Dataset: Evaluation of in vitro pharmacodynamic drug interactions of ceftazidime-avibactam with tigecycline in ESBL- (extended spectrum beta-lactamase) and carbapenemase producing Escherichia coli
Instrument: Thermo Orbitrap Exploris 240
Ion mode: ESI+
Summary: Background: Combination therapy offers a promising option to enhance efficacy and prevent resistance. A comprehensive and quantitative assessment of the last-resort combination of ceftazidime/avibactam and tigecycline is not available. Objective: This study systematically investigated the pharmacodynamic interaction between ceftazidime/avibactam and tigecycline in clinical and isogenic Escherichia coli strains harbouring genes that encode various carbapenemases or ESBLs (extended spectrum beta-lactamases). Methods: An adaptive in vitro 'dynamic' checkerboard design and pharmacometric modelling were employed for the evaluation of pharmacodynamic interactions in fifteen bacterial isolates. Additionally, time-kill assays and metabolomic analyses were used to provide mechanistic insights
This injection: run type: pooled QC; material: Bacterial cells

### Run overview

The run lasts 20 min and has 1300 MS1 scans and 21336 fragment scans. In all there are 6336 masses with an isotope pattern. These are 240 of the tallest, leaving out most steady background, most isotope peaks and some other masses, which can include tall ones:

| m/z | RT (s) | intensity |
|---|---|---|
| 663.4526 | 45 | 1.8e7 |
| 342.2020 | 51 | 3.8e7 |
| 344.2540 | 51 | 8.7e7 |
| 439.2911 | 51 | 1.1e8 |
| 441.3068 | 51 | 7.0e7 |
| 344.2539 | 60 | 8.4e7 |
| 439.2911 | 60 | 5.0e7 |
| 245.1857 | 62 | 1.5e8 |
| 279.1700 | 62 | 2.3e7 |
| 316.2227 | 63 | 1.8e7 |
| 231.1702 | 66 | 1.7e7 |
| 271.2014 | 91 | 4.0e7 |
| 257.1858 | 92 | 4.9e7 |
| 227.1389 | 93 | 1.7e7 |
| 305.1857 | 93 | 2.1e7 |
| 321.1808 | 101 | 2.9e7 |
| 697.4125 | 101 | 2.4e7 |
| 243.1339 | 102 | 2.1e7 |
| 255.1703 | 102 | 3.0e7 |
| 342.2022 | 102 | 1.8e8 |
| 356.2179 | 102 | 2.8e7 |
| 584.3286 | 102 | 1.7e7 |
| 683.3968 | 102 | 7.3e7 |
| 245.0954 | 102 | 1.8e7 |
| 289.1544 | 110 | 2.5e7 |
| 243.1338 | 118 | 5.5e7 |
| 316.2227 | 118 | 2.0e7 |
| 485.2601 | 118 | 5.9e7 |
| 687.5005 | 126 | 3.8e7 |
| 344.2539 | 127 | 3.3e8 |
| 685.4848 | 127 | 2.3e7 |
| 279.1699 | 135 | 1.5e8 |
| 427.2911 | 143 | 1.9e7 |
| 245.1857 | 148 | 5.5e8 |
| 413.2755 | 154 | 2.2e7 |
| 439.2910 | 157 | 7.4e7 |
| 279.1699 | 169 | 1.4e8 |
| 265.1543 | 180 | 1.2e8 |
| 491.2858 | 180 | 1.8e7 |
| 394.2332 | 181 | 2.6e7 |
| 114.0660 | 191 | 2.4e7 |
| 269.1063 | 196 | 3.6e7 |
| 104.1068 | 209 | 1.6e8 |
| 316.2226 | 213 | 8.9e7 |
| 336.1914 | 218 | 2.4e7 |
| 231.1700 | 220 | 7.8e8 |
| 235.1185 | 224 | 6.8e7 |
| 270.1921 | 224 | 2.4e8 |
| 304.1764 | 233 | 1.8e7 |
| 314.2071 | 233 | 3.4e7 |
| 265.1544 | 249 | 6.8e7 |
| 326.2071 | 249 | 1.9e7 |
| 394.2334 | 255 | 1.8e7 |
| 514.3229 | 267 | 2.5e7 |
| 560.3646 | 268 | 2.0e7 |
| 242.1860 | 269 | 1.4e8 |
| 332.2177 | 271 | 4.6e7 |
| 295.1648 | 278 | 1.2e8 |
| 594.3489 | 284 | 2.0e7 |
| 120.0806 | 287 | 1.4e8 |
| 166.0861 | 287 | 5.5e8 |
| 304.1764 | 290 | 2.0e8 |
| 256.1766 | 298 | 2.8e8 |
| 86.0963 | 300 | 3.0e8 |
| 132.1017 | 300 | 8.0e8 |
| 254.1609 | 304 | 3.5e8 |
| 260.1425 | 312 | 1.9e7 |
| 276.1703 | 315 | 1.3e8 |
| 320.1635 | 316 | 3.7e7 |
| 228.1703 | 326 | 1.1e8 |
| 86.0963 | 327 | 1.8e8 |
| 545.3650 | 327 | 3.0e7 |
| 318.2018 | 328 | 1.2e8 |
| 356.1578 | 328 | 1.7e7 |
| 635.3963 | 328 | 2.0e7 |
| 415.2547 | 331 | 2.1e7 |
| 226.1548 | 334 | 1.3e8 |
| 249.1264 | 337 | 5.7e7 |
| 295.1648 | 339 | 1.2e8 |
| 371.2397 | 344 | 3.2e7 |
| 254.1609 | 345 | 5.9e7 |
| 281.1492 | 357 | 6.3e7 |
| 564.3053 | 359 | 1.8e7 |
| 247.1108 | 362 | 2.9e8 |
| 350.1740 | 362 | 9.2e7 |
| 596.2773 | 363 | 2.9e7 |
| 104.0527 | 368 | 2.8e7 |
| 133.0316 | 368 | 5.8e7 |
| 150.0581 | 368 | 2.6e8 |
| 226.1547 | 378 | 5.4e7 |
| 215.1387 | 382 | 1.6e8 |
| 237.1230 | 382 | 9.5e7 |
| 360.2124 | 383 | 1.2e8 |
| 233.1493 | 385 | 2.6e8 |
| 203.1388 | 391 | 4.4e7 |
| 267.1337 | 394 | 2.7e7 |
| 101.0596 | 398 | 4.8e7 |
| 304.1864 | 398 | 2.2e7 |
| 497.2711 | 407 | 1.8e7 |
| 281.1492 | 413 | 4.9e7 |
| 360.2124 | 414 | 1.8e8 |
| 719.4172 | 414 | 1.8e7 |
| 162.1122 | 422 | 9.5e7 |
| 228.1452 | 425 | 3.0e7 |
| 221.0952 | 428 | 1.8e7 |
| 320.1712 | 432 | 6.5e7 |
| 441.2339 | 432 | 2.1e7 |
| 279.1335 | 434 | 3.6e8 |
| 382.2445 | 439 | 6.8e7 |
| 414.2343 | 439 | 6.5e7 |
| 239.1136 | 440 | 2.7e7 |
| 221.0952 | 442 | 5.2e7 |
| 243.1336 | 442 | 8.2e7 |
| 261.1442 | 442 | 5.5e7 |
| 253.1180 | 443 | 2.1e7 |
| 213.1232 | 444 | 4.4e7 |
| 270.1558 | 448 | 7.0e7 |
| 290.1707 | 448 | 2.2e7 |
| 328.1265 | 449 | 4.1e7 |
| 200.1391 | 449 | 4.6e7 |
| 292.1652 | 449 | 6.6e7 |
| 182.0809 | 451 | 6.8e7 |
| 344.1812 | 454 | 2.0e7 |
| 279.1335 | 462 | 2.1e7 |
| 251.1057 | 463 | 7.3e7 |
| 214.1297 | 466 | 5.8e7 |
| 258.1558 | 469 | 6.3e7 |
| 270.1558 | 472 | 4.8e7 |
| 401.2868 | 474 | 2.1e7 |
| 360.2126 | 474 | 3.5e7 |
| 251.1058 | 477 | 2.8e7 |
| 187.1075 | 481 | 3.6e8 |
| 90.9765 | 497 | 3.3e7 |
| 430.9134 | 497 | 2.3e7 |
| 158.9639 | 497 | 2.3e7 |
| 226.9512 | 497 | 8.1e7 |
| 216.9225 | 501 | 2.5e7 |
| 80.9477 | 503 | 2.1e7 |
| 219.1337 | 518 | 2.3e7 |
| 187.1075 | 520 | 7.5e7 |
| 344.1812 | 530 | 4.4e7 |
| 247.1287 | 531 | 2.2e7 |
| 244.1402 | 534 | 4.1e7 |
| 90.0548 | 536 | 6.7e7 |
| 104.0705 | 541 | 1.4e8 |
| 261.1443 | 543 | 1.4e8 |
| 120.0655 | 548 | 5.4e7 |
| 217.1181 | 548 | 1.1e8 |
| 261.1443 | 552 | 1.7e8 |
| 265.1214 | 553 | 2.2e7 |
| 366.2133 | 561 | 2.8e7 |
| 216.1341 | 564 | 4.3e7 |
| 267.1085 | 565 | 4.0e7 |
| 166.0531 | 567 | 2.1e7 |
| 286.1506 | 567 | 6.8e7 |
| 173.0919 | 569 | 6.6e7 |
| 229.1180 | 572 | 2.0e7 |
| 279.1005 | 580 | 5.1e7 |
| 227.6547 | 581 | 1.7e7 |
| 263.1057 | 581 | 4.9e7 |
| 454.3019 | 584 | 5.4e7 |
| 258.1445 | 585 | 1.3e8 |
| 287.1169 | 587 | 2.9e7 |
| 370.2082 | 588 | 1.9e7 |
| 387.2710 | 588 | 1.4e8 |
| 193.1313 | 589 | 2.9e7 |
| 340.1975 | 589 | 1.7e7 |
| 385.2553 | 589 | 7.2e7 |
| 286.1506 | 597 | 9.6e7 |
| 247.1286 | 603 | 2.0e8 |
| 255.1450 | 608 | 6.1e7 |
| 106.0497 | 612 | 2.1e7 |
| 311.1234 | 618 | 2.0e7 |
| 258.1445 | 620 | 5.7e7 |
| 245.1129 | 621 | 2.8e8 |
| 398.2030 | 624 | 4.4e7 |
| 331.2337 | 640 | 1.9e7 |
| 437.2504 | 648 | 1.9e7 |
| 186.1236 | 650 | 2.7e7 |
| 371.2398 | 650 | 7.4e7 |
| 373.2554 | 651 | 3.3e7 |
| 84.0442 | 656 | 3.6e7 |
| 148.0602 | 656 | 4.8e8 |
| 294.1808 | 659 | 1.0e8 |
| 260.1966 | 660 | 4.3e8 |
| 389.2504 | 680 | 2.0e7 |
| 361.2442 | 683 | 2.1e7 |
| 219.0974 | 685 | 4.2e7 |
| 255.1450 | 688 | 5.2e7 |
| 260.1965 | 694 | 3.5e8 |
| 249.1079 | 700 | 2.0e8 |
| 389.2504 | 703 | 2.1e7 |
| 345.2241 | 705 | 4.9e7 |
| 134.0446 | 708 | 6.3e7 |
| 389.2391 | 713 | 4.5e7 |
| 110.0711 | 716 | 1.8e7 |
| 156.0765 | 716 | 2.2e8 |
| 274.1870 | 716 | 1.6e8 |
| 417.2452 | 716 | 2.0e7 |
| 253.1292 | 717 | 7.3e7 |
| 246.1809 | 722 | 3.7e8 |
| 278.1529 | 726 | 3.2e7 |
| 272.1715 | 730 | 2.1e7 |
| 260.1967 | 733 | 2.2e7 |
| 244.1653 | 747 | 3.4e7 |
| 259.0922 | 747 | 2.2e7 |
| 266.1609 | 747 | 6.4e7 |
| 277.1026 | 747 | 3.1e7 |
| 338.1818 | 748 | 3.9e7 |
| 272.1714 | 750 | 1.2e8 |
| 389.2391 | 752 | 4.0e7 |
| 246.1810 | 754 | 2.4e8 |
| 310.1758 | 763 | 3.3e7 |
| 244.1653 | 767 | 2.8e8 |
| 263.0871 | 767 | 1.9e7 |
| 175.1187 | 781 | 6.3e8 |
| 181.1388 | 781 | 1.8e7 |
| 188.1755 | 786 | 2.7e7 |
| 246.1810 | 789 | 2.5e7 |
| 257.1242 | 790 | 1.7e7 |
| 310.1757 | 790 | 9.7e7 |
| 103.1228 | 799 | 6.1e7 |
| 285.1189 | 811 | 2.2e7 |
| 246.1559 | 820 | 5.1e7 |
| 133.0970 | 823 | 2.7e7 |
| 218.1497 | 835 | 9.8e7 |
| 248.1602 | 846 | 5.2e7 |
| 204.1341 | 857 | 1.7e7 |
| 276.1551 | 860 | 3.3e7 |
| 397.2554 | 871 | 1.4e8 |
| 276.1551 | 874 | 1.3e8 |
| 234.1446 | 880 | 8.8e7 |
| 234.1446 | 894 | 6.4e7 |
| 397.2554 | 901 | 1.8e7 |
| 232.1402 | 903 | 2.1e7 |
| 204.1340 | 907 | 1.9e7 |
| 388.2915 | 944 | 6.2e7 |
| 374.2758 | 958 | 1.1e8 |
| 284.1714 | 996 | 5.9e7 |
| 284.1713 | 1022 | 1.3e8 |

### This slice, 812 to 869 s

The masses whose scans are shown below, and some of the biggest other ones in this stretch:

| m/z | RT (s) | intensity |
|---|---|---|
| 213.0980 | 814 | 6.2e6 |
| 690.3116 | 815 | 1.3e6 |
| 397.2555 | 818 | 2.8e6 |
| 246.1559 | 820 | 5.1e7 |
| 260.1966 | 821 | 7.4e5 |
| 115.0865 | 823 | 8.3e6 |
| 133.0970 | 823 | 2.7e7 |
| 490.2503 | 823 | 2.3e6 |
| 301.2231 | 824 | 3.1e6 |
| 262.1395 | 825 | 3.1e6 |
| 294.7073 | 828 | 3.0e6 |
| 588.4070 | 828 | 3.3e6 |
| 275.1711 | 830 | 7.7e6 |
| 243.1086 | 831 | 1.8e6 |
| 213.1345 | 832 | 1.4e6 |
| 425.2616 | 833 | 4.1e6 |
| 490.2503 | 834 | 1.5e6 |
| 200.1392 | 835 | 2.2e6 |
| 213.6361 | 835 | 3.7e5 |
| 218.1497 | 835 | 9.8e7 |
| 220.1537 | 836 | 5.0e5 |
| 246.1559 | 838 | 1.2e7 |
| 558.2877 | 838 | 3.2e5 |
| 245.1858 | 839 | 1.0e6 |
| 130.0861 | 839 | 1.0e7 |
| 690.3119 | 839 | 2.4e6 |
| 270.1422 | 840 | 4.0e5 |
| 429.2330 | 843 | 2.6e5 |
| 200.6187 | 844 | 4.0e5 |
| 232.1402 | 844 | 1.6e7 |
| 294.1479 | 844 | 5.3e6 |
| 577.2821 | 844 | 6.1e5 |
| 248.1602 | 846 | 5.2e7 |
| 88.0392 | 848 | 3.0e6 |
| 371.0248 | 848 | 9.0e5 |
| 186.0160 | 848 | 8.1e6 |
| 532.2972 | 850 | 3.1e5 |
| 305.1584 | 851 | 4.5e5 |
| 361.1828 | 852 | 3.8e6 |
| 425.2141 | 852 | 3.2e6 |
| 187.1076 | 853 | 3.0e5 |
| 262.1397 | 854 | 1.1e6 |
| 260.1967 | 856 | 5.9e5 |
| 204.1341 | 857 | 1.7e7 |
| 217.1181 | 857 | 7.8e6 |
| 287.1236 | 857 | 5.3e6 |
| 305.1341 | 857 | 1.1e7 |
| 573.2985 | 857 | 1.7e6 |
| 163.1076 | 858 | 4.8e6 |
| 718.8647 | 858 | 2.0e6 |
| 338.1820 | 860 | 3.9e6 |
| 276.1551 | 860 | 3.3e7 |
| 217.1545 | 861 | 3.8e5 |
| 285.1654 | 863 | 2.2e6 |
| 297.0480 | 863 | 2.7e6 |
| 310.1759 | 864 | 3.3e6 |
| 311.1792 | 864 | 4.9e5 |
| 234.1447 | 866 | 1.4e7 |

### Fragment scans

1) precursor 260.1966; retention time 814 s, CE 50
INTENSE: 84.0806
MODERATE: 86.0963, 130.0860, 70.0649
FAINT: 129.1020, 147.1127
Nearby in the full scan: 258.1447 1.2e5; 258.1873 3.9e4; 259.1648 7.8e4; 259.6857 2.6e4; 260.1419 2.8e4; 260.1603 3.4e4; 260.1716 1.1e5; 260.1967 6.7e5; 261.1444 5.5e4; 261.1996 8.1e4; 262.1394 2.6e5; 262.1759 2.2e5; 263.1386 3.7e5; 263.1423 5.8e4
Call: C12H26N3O3+; most likely C12H25N3O3 as [M+H]+. No structure assigned. (p = 0.98).
Assigned peaks: 70.0649 = C4H8N+; 84.0806 = C5H10N+; 86.0963 = C5H12N+; 129.1020 = C6H13N2O+; 130.0860 = C6H12NO2+; 147.1127 = C6H15N2O2+

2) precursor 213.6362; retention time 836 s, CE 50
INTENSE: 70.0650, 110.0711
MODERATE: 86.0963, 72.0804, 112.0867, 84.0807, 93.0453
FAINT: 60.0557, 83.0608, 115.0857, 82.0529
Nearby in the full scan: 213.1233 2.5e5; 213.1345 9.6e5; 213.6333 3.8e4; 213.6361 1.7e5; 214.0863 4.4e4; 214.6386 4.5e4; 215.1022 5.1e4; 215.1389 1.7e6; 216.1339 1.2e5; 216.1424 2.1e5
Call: Unknown.

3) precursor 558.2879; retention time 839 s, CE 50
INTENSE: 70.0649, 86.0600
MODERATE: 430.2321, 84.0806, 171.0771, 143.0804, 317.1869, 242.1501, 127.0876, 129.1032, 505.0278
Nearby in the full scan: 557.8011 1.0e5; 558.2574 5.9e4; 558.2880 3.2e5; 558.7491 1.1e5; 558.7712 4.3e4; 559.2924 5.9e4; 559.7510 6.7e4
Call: Tentatively NCCCCC(NC(=O)C1CCCN1C(=O)CNC(=O)C1CC(O)CN1C(=O)C(CO)NC(=O)CN)C(=O)O or a related isomer (C23H39N7O9, [M+H]+). (p = 0.51).
Assigned peaks: 70.0649 = C4H8N+; 84.0806 = C5H10N+; 86.0600 = C4H8NO+; 171.0771 = C7H11N2O3+; 242.1501 = C11H20N3O3+; 430.2321 = C21H30N6O4+•

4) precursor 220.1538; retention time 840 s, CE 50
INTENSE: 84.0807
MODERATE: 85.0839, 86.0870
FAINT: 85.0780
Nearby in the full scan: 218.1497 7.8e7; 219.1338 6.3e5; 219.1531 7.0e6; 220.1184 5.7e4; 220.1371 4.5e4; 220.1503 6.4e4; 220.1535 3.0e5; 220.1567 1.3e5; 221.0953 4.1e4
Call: Best ion formula, uncertain: C10H22NO4+. (p = 0.57).
Assigned peaks: 84.0807 = C5H10N+

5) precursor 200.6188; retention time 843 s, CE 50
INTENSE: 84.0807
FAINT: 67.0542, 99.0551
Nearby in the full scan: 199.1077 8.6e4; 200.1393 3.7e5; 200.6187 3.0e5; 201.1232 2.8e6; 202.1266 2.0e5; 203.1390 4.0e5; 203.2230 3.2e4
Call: No annotation. The spectrum may be mixed.

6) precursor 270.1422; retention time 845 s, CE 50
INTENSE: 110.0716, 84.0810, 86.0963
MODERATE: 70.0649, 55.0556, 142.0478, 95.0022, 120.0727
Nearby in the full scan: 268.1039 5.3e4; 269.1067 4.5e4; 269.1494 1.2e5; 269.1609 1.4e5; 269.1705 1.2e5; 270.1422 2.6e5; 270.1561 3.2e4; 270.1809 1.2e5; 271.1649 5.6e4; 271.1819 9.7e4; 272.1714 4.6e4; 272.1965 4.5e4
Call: Best ion formula, uncertain: C10H21N3NaO4+. (p = 0.83). Class: Carboxylic acids and derivatives. A better scan would help confirm this.
Assigned peaks: 70.0649 = C4H8N+; 84.0810 = C5H10N+; 86.0963 = C5H12N+; 110.0716 = C5H8N3+; 142.0478 = C4H9NNaO3+
Chance of each structure for C10H21N3O4 [M+Na]+: Lysyl threonine, CC(O)C(NC(=O)C(N)CCCCN)C(=O)O 0.10; other 0.90

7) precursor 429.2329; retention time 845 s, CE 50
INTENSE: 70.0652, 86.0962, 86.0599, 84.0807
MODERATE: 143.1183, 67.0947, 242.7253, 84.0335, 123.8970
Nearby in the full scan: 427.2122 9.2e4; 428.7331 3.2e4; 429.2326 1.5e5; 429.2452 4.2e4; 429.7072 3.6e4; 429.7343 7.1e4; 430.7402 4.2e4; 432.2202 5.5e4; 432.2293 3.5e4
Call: By mass alone: 86.0962 C5H12N+, 86.0599 C4H8NO+, 84.0807 C5H10N+, 70.0652 C4H8N+. Commonly read as 86.0962 (leucine or isoleucine immonium), 84.0807 (lysine or pipecolate immonium), 70.0652 (proline immonium), though other structures fit.

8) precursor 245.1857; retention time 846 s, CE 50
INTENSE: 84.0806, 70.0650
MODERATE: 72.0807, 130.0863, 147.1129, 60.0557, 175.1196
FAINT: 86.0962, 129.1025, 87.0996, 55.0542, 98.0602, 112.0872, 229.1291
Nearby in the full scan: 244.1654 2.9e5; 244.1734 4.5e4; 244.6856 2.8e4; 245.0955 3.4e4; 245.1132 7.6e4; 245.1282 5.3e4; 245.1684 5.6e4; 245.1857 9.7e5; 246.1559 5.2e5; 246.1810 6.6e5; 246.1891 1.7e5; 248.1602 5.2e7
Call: Tentatively 6-amino-2-(hexanoylamino)hexanoic acid, CCCCCC(=O)NC(CCCCN)C(=O)O or a related isomer (C12H24N2O3, [M+H]+). (p = 0.57). Class: Carboxylic acids and derivatives.
Assigned peaks: 55.0542 = C4H7+; 70.0650 = C4H8N+; 72.0807 = C4H10N+; 84.0806 = C5H10N+; 86.0962 = C5H12N+; 98.0602 = C5H8NO+; 129.1025 = C6H13N2O+; 130.0863 = C6H12NO2+; 147.1129 = C6H15N2O2+ loss of C6H10O
Chance of each structure for C12H24N2O3 [M+H]+: 6-amino-2-(hexanoylamino)hexanoic acid, CCCCCC(=O)NC(CCCCN)C(=O)O 0.07; 2-amino-6-(hexanoylamino)hexanoic acid, CCCCCC(=O)NCCCCC(N)C(=O)O 0.03; other 0.90

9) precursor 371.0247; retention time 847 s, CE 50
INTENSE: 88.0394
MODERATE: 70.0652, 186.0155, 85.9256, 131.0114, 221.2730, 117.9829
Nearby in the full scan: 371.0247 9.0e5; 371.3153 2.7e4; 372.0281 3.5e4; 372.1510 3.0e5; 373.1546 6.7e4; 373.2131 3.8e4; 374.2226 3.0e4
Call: Best ion formula, uncertain: C6H17N2O12P2+. (p = 0.87).
Assigned peaks: 70.0652 = C4H8N+; 88.0394 = C3H6NO2+; 186.0155 = C3H9NO6P+

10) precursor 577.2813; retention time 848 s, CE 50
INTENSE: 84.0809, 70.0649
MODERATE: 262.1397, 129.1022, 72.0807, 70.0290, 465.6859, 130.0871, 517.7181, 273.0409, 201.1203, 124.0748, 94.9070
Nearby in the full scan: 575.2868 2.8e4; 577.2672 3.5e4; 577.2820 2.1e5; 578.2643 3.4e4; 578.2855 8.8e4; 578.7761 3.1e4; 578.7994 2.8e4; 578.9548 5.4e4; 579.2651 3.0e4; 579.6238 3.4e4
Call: C23H41N6O11+; most likely C23H40N6O11 as [M+H]+. No structure assigned. (p = 0.93). Class: Carboxylic acids and derivatives. A better scan would help confirm this.
Assigned peaks: 70.0290 = C3H4NO+; 70.0649 = C4H8N+; 72.0807 = C4H10N+; 84.0809 = C5H10N+; 124.0748 = C7H10NO+; 129.1022 = C6H13N2O+; 130.0871 = C6H12NO2+; 262.1397 = C10H20N3O5+
Chance of each structure for C23H40N6O11 [M+H]+: CC(C)C(NC(=O)C(N)C(C)O)C(=O)NC(CC(=O)O)C(=O)NC(CC(=O)O)C(=O)NC(CCCCN)C(=O)O (in silico) 0.15; other 0.85

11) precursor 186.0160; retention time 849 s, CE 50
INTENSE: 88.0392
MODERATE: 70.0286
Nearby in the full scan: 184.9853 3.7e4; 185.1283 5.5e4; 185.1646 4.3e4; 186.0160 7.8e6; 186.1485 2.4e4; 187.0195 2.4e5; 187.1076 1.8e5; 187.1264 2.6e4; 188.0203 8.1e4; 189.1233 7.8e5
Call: [M+H]+ of C3H8NO6P, probably O-phosphoserine, NC(COP(=O)(O)O)C(=O)O. (p = 0.89).
Assigned peaks: 70.0286 = C3H4NO+; 88.0392 = C3H6NO2+ loss of H3PO4
Chance of each structure for C3H8NO6P [M+H]+: O-phosphoserine, NC(COP(=O)(O)O)C(=O)O 0.89; other 0.11

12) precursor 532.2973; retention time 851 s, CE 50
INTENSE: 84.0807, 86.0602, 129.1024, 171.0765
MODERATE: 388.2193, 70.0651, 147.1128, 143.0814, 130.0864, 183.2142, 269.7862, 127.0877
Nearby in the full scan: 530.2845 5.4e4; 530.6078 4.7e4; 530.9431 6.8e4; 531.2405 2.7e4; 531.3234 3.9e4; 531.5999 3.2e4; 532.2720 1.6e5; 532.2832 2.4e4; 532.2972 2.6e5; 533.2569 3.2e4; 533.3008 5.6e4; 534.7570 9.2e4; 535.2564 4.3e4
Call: By mass alone: 171.0765 C7H11N2O3+, 147.1128 C6H15N2O2+, 143.0814 C6H11N2O2+, 130.0864 C6H12NO2+, 129.1024 C6H13N2O+, 86.0602 C4H8NO+, 84.0807 C5H10N+, 70.0651 C4H8N+. Commonly read as 84.0807 (lysine or pipecolate immonium), 70.0651 (proline immonium), though other structures fit. Tentative formulas, best first: C23H42N5O9+, score 0.48.

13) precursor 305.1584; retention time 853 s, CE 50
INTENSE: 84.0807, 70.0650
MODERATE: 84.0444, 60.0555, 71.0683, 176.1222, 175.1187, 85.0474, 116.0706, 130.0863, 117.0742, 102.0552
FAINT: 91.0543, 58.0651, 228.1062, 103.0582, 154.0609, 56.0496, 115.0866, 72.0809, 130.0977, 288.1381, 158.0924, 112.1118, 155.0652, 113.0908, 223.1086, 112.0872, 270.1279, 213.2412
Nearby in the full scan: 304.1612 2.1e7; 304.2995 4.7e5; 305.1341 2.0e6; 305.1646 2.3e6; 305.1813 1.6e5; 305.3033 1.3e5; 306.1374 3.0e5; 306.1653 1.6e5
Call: By mass alone: 154.0609 C6H8N3O2+, 130.0977 C5H12N3O+, 130.0863 C6H12NO2+, 116.0706 C5H10NO2+, 115.0866 C5H11N2O+, 102.0552 C4H8NO2+, 91.0543 C7H7+, 84.0807 C5H10N+, 84.0444 C4H6NO+, 72.0809 C4H10N+, 70.0650 C4H8N+, 58.0651 C3H8N+, 56.0496 C3H6N+. Commonly read as 84.0807 (lysine or pipecolate immonium), 84.0444 (glutamate or glutamine fragment), 70.0650 (proline immonium), though other structures fit. The spectrum may be mixed.

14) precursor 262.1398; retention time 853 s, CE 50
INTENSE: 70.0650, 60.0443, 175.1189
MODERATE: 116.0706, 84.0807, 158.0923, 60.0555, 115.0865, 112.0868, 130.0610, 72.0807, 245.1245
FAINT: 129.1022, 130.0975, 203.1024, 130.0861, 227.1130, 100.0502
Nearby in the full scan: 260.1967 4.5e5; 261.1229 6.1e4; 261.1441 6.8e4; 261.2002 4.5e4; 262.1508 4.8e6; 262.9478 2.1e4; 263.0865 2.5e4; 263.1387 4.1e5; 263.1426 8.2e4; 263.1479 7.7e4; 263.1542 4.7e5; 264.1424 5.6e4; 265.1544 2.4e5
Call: C10H20N3O5+; most likely C10H19N3O5 as [M+H]+. No structure assigned. (p = 0.80) Class: Carboxylic acids and derivatives. The spectrum may be mixed.
Assigned peaks: 60.0443 = C2H6NO+; 70.0650 = C4H8N+; 72.0807 = C4H10N+; 84.0807 = C5H10N+; 100.0502 = C3H6N3O+; 112.0868 = C5H10N3+; 115.0865 = C5H11N2O+; 116.0706 = C5H10NO2+; 129.1022 = C6H13N2O+; 130.0610 = C4H8N3O2+; 130.0861 = C6H12NO2+; 130.0975 = C5H12N3O+; 158.0923 = C6H12N3O2+; 203.1024 = C8H15N2O4+ loss of C2H5NO

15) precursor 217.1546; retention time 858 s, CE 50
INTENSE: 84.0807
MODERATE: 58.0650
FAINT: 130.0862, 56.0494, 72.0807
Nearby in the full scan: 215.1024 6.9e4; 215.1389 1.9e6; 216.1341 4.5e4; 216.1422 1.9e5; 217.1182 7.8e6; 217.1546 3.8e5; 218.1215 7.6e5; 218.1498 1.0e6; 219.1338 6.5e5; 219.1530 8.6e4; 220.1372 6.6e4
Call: Tentatively N2-acetyl,N6,N6-dimethyllysine, CC(=O)NC(CCCCN(C)C)C(=O)O (C10H20N2O3, [M+H]+). (p = 0.67) Class: Carboxylic acids and derivatives. The spectrum may be mixed.
Assigned peaks: 56.0494 = C3H6N+; 58.0650 = C3H8N+; 72.0807 = C4H10N+; 84.0807 = C5H10N+; 130.0862 = C6H12NO2+ loss of C4H9NO
Chance of each structure for C10H20N2O3 [M+H]+: N2-acetyl,N6,N6-dimethyllysine, CC(=O)NC(CCCCN(C)C)C(=O)O 0.67; other 0.33

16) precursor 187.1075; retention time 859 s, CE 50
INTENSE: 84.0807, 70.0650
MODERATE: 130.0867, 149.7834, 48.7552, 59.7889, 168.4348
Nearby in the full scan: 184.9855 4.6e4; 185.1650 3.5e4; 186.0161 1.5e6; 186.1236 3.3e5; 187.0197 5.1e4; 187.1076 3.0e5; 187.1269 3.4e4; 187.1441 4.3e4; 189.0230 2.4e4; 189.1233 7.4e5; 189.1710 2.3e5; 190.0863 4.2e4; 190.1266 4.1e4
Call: The ion is C8H15N2O3+. (p = 1.00).
Assigned peaks: 70.0650 = C4H8N+; 84.0807 = C5H10N+; 130.0867 = C6H12NO2+ loss of C2H3NO

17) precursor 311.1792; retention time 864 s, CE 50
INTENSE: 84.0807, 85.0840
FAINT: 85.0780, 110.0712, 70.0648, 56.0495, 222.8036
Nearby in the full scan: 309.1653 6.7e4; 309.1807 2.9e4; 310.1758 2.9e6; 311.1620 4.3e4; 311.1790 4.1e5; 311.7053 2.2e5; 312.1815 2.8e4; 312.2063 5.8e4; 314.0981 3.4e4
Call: C15H24N3O4+; most likely C15H23N3O4 as [M+H]+. No structure assigned. The selected precursor is its M+1 isotope peak. (p = 0.73)

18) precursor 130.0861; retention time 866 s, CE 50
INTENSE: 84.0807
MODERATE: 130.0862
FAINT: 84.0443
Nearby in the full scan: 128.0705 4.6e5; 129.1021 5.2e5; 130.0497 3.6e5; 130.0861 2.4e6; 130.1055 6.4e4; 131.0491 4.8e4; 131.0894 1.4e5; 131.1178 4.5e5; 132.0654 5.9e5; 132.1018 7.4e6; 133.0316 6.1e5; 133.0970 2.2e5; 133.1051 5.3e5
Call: The ion is C6H12NO2+. (p = 1.00). Class: Carboxylic acids and derivatives. May be an in-source fragment.
Assigned peaks: 84.0443 = C4H6NO+ loss of C2H6O; 84.0807 = C5H10N+ loss of CH2O2; 130.0862 = C6H12NO2+ precursor

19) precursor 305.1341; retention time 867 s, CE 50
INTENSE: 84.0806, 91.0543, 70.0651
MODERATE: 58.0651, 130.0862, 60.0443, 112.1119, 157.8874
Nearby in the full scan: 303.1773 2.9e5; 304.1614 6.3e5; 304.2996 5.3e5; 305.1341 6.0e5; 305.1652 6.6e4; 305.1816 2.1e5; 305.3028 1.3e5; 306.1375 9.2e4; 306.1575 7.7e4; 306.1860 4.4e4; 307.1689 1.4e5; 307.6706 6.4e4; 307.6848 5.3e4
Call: Best ion formula, uncertain: C12H21N2O7+. (p = 0.81).
Assigned peaks: 58.0651 = C3H8N+; 60.0443 = C2H6NO+; 70.0651 = C4H8N+; 84.0806 = C5H10N+; 91.0543 = C7H7+; 112.1119 = C7H14N+; 130.0862 = C6H12NO2+
Chance of each structure: NCCCCC(N)C(=O)OC1OC(C(=O)O)C(O)C(O)C1O as [M+H-H2O]+ (in silico) 0.13; NCCCCC(N)C(=O)OC1=C(O)C(=O)OC1C(O)CO as [M+H]+ 0.07; NCCCCC(N)C(=O)OCC(O)C1OC(=O)C(O)=C1O as [M+H]+ 0.06; NCCCCC(N)C(=O)OC1=C(O)C(C(O)CO)OC1=O as [M+H]+ 0.04; other 0.70

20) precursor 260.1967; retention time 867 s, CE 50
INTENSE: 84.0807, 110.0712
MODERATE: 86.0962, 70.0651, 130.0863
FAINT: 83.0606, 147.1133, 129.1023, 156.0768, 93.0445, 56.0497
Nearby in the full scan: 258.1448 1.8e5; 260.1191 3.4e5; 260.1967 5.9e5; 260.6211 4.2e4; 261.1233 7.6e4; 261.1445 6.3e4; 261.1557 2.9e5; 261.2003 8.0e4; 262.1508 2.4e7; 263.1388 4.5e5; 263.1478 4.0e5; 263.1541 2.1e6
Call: The ion is C12H26N3O3+. (p = 1.00). Class: Carboxylic acids and derivatives. May be an in-source fragment.
Assigned peaks: 56.0497 = C3H6N+; 70.0651 = C4H8N+; 83.0606 = C4H7N2+; 84.0807 = C5H10N+; 86.0962 = C5H12N+; 93.0445 = C5H5N2+; 110.0712 = C5H8N3+; 129.1023 = C6H13N2O+; 130.0863 = C6H12NO2+; 147.1133 = C6H15N2O2+

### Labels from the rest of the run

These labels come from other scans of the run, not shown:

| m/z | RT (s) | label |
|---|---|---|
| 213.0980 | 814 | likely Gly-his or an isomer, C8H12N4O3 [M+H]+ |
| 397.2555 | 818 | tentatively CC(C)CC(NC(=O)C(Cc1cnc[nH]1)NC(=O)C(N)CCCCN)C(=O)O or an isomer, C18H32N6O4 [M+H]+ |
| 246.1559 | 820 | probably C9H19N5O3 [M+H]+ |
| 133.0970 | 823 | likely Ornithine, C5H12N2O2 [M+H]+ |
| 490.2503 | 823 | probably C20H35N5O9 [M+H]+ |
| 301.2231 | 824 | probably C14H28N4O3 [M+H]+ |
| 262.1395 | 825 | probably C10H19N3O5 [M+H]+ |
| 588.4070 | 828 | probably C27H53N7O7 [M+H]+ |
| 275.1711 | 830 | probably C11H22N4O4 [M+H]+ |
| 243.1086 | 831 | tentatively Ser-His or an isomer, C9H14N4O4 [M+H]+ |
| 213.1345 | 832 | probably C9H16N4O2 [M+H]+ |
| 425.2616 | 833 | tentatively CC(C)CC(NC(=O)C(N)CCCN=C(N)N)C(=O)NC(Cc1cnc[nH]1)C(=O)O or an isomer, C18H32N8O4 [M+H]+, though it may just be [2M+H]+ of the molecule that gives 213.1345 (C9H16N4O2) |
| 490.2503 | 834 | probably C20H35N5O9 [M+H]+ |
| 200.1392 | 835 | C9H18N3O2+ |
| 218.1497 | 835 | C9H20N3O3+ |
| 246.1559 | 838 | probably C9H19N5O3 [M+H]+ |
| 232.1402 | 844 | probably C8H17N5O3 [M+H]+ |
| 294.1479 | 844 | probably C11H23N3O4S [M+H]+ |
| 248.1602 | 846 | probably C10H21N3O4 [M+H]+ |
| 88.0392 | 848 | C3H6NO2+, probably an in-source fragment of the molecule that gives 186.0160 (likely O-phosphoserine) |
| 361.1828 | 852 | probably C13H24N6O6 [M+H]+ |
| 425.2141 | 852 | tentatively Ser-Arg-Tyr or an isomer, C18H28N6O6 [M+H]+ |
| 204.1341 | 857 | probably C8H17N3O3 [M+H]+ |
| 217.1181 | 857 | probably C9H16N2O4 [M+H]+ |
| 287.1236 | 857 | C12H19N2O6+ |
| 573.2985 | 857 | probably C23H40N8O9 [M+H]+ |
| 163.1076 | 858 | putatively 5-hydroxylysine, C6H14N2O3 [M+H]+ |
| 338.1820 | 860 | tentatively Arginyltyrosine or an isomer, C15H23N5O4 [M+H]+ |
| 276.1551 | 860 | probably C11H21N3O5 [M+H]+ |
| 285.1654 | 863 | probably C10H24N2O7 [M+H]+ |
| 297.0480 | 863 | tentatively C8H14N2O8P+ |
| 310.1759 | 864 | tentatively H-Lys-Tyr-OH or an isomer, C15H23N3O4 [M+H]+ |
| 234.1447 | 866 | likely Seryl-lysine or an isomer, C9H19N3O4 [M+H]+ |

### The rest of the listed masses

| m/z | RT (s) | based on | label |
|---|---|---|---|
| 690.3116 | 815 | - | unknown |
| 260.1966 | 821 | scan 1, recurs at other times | probably C12H25N3O3 [M+H]+ (perhaps background, or a peak's tail) |
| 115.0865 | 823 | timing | probably [M+H-H2O]+ of the molecule that gives 133.0970 (likely Ornithine) |
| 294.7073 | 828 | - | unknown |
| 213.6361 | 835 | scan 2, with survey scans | probably an isotope peak of 213.1345 |
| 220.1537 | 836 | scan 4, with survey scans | probably an isotope peak of 218.1497, and not the ion that its scan alone suggests |
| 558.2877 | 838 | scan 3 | tentatively NCCCCC(NC(=O)C1CCCN1C(=O)CNC(=O)C1CC(O)CN1C(=O)C(CO)NC(=O)CN)C(=O)O or an isomer, C23H39N7O9 [M+H]+ |
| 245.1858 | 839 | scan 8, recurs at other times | tentatively 6-amino-2-(hexanoylamino)hexanoic acid or an isomer, C12H24N2O3 [M+H]+ (perhaps background, or a peak's tail) |
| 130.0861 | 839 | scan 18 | C6H12NO2+ |
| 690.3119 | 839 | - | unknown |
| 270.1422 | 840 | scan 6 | tentatively C10H21N3NaO4+ |
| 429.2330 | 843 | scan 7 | unknown |
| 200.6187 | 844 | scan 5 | unknown |
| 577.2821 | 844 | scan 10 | probably C23H40N6O11 [M+H]+ |
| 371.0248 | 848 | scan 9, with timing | probably [2M+H]+ of the molecule that gives 186.0160 (likely O-phosphoserine) |
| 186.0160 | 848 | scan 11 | likely O-phosphoserine, C3H8NO6P [M+H]+ |
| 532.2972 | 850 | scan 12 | unknown |
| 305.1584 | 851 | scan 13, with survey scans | probably an isotope peak of 304.1612 |
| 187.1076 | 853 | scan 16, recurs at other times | C8H15N2O3+ (perhaps background, or a peak's tail) |
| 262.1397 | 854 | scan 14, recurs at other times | probably C10H19N3O5 [M+H]+ (the spectrum may be mixed) (perhaps background, or a peak's tail) |
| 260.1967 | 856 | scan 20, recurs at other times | C12H26N3O3+ (perhaps background, or a peak's tail) |
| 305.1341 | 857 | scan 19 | tentatively C12H21N2O7+ |
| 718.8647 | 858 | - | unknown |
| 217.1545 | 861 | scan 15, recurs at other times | tentatively N2-acetyl,N6,N6-dimethyllysine, C10H20N2O3 [M+H]+ (the spectrum may be mixed) (perhaps background, or a peak's tail) |
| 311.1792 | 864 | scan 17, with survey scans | probably an isotope peak of 310.1759 |

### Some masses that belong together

- At 823 s, 2 masses probably come from one molecule, likely Ornithine (C5H12N2O2): 133.0970 [M+H]+ and 115.0865 [M+H-H2O]+.
- At 848 s, 3 masses probably come from one molecule, likely O-phosphoserine (C3H8NO6P): 186.0160 [M+H]+, 371.0248 [2M+H]+ and 88.0392 fragment.